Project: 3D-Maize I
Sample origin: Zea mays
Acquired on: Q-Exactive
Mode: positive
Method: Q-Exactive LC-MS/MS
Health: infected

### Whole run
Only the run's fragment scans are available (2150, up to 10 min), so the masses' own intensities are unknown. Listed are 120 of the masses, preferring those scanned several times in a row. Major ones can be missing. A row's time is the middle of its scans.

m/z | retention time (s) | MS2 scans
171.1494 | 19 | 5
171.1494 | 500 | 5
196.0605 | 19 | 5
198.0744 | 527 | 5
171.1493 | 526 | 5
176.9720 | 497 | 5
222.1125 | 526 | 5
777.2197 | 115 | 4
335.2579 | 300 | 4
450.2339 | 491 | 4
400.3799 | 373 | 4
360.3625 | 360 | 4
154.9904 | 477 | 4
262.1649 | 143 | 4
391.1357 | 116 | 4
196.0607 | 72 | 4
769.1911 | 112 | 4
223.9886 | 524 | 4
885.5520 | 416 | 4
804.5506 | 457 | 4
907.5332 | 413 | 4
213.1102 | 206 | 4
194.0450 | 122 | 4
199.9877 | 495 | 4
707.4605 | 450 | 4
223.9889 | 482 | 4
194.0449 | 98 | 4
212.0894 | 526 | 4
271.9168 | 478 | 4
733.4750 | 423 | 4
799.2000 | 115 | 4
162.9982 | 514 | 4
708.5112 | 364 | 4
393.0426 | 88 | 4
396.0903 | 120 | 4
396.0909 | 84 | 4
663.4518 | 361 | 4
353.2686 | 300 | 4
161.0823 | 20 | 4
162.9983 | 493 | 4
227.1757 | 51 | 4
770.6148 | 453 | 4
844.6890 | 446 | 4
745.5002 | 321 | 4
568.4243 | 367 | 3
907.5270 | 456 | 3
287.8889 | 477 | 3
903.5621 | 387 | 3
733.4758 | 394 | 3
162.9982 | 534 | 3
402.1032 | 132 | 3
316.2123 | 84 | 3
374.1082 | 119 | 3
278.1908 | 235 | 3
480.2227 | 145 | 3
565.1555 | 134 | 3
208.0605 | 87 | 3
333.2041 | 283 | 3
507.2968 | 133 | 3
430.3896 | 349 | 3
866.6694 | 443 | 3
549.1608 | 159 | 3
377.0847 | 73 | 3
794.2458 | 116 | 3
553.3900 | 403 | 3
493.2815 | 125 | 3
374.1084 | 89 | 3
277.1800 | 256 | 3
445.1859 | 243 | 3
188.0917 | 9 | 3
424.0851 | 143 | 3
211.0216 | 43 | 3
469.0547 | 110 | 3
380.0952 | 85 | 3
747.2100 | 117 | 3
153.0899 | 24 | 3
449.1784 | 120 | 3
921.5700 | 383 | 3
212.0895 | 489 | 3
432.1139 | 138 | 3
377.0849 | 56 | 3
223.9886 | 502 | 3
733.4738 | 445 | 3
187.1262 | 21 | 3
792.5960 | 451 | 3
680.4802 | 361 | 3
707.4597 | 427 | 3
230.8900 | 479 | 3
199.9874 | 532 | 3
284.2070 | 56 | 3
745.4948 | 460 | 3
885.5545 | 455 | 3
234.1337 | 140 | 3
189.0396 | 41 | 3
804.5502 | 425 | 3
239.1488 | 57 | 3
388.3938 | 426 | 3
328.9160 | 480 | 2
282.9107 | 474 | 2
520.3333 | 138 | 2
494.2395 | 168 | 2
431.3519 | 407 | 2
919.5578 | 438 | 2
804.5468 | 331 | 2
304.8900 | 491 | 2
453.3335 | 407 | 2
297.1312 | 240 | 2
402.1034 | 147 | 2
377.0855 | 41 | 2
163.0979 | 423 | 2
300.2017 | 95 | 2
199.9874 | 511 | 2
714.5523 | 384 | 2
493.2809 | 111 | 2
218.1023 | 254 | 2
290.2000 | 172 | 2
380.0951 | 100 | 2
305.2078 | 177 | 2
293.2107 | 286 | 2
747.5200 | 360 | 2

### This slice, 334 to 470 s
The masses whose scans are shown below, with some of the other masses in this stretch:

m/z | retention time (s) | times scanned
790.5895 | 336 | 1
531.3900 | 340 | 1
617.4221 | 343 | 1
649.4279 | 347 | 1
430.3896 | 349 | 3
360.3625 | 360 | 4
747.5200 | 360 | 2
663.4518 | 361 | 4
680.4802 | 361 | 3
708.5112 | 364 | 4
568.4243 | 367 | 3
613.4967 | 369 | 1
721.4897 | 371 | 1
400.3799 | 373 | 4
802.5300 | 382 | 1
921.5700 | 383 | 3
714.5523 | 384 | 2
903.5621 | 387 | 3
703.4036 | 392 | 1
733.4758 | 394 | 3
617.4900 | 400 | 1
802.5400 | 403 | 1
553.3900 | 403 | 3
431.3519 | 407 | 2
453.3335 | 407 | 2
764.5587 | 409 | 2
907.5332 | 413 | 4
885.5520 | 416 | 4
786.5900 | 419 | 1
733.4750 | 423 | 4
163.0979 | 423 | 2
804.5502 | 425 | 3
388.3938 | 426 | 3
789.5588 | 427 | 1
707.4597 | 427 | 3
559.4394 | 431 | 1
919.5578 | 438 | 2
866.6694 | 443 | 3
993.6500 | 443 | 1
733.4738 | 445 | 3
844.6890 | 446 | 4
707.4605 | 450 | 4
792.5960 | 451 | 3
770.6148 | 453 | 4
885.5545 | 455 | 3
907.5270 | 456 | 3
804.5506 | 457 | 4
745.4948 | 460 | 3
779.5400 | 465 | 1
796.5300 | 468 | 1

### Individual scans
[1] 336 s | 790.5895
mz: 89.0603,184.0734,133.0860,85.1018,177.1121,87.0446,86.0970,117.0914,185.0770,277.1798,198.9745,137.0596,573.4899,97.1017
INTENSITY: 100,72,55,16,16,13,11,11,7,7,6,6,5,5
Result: By mass alone: 117.0914 C6H13O2+, 97.1017 C7H13+, 89.0603 C4H9O2+, 87.0446 C4H7O2+, 86.0970 C5H12N+, 85.1018 C6H13+.

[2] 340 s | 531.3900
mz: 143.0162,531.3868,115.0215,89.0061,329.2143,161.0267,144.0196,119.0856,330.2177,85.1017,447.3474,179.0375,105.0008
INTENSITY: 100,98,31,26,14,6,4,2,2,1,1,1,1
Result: Ion formula probably C27H56NaO8+. This ion alone may not settle the call. Much of the strong signal is not assigned to this ion.

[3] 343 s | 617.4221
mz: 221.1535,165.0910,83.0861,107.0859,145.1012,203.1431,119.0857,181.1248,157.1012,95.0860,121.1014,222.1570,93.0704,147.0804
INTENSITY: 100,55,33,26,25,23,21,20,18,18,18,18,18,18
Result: Ion formula probably C40H57O5+. Class: Prenol lipids.
Annotated peaks:
- 221.1535 = C14H21O2+
- 203.1431 = C14H19O+
- 165.0910 = C10H13O2+
- 157.1012 = C12H13+
- 147.0804 = C10H11O+
- 145.1012 = C11H13+
- 121.1014 = C9H13+
- 119.0857 = C9H11+
- 107.0859 = C8H11+
- 95.0860 = C7H11+
- 93.0704 = C7H9+
- 83.0861 = C6H11+

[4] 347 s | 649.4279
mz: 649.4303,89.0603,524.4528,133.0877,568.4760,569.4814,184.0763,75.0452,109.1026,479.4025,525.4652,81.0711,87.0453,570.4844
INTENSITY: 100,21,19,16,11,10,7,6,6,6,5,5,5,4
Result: By mass alone: 89.0603 C4H9O2+.

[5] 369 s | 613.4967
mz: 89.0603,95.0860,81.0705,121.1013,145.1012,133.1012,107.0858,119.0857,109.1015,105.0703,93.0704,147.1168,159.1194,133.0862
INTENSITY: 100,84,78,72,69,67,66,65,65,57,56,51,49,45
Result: By mass alone: 147.1168 C11H15+, 145.1012 C11H13+, 133.1012 C10H13+, 121.1013 C9H13+, 119.0857 C9H11+, 109.1015 C8H13+, 107.0858 C8H11+, 105.0703 C8H9+, 95.0860 C7H11+, 93.0704 C7H9+, 89.0603 C4H9O2+, 81.0705 C6H9+.

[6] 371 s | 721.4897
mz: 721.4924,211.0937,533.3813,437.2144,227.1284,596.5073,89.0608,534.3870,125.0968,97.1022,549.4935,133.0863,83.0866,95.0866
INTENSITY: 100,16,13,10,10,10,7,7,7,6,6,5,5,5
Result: Ion formula probably C39H70NaO10+.
Annotated peaks:
- 721.4924 = C39H70NaO10+ (precursor)
- 533.3813 = C30H54NaO6+
- 437.2144 = C21H34NaO8+
- 227.1284 = C12H19O4+
- 211.0937 = C9H16NaO4+
- 125.0968 = C8H13O+
- 97.1022 = C7H13+
- 95.0866 = C7H11+
- 83.0866 = C6H11+

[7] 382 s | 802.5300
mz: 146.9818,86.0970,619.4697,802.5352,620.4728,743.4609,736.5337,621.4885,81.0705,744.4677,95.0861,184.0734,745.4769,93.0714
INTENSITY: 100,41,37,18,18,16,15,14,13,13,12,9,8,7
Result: Precursor loses C3H9N to 743.4609. By mass alone: 95.0861 C7H11+, 86.0970 C5H12N+, 81.0705 C6H9+.

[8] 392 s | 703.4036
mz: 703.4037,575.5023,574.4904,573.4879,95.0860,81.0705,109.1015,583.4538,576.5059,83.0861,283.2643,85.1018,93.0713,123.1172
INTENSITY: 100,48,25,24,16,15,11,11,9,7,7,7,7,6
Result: By mass alone: 123.1172 C9H15+, 109.1015 C8H13+, 95.0860 C7H11+, 85.1018 C6H13+, 83.0861 C6H11+, 81.0705 C6H9+.

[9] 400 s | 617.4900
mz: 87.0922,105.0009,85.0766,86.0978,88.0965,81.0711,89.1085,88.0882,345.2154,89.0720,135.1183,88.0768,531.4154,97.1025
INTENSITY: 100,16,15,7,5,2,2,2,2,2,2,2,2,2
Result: By mass alone: 87.0922 C4H11N2+, 85.0766 C4H9N2+.

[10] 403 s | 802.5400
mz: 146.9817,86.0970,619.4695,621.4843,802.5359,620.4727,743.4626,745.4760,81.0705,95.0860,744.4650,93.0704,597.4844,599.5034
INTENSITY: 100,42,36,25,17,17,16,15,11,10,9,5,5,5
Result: Probably PC 36:5, C44H78NO8P, as [M+Na]+. This ion alone may not settle the call.
Annotated peaks:
- 802.5359 = C44H78NNaO8P+ (precursor)
- 743.4626 = C41H69NaO8P+
- 146.9817 = C2H5NaO4P+
- 95.0860 = C7H11+
- 93.0704 = C7H9+
- 86.0970 = C5H12N+
- 81.0705 = C6H9+

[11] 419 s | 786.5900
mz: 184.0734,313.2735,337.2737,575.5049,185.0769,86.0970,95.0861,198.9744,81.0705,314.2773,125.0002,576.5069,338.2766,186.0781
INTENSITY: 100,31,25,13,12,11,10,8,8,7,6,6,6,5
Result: By mass alone: 95.0861 C7H11+, 86.0970 C5H12N+, 81.0705 C6H9+.

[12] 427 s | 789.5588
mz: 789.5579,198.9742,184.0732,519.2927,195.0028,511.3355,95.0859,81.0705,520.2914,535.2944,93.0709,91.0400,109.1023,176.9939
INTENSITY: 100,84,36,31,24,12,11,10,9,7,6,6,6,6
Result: By mass alone: 95.0859 C7H11+, 93.0709 C7H9+, 91.0400 C3H7O3+, 81.0705 C6H9+.

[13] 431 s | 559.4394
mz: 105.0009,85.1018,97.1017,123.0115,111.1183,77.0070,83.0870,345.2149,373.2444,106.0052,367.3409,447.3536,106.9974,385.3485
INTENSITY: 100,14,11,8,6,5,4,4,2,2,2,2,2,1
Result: By mass alone: 97.1017 C7H13+, 85.1018 C6H13+.

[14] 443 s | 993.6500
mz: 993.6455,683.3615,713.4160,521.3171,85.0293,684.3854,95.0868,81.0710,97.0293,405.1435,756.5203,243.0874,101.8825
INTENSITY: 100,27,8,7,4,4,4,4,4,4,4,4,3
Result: By mass alone: 97.0293 C5H5O2+, 85.0293 C4H5O2+.

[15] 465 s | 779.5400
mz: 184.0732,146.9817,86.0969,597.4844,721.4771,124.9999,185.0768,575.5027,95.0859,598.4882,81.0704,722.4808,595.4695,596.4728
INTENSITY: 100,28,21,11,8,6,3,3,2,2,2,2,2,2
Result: Ion formula C42H78NNaO8P+; adduct and structure open. Class: Glycerophospholipids. What was isolated is the M+1 isotope of that ion.

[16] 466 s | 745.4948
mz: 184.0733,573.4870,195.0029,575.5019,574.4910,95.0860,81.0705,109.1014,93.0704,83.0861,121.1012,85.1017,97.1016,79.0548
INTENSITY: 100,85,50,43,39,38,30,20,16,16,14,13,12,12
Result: By mass alone: 121.1012 C9H13+, 109.1014 C8H13+, 97.1016 C7H13+, 95.0860 C7H11+, 93.0704 C7H9+, 85.1017 C6H13+, 83.0861 C6H11+, 81.0705 C6H9+, 79.0548 C6H7+.

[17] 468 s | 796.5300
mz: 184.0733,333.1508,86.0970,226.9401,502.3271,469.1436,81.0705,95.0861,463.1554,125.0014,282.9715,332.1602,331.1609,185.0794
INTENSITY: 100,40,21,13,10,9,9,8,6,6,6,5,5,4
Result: By mass alone: 95.0861 C7H11+, 86.0970 C5H12N+, 81.0705 C6H9+.

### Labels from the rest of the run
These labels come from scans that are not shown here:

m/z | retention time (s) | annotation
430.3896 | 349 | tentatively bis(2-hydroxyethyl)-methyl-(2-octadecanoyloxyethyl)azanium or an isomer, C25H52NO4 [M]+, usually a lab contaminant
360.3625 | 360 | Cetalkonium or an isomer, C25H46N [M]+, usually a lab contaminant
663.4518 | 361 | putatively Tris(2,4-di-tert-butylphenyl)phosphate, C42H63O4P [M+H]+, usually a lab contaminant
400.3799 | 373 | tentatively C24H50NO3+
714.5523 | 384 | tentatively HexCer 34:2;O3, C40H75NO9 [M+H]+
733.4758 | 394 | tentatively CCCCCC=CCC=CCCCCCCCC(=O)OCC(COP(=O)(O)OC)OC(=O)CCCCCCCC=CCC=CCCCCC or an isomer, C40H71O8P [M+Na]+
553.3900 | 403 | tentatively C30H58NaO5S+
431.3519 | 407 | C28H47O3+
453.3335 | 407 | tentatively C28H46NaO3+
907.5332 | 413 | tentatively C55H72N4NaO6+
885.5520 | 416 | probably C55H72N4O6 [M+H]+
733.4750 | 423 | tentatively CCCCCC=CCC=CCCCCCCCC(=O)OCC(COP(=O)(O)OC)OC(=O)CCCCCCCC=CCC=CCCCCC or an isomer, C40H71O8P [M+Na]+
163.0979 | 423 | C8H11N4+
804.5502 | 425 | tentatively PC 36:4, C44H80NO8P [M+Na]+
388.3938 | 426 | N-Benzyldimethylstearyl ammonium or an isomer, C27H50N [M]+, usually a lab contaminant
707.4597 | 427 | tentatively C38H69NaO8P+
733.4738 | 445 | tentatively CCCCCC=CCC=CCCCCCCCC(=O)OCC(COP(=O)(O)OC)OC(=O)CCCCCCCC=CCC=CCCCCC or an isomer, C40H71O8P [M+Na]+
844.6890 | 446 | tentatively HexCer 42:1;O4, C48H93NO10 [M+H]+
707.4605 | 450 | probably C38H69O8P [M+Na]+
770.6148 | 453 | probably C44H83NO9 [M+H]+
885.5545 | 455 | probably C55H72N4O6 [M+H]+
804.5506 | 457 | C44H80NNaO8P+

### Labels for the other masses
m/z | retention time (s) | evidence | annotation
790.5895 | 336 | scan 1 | unknown
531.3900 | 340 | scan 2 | tentatively C27H56NaO8+ (the spectrum may be mixed)
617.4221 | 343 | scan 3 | tentatively C40H57O5+
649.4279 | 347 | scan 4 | unknown
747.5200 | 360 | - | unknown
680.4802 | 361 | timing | probably [M+NH4]+ of the molecule that gives 663.4518 (putatively Tris(2,4-di-tert-butylphenyl)phosphate), usually a lab contaminant
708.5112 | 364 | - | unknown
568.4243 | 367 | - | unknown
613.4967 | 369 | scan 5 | unknown
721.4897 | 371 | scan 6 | tentatively C39H70NaO10+
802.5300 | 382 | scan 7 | unknown
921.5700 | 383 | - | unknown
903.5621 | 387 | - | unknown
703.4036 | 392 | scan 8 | unknown
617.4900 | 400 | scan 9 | unknown
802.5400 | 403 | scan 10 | likely PC 36:5, C44H78NO8P [M+Na]+
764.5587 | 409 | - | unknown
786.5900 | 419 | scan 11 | unknown
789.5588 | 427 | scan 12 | unknown
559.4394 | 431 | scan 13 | unknown
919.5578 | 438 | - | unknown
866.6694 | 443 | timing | probably [M+Na]+ of the molecule that gives 844.6890 (tentatively HexCer 42:1;O4)
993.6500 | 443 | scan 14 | unknown
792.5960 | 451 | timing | probably [M+Na]+ of the molecule that gives 770.6148 (C44H83NO9)
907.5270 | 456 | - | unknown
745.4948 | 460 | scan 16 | unknown
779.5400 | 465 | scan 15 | perhaps an isotope peak of C42H78NNaO8P+
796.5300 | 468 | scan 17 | unknown

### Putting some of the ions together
- At 361 s, 2 masses probably come from one molecule, putatively Tris(2,4-di-tert-butylphenyl)phosphate (C42H63O4P), usually a lab contaminant: 663.4518 [M+H]+ and 680.4802 [M+NH4]+.
- At 446 s, 2 masses probably come from one molecule, tentatively HexCer 42:1;O4 (C48H93NO10): 844.6890 [M+H]+ and 866.6694 [M+Na]+.
- At 453 s, 2 masses probably come from one molecule, C44H83NO9: 770.6148 [M+H]+ and 792.5960 [M+Na]+.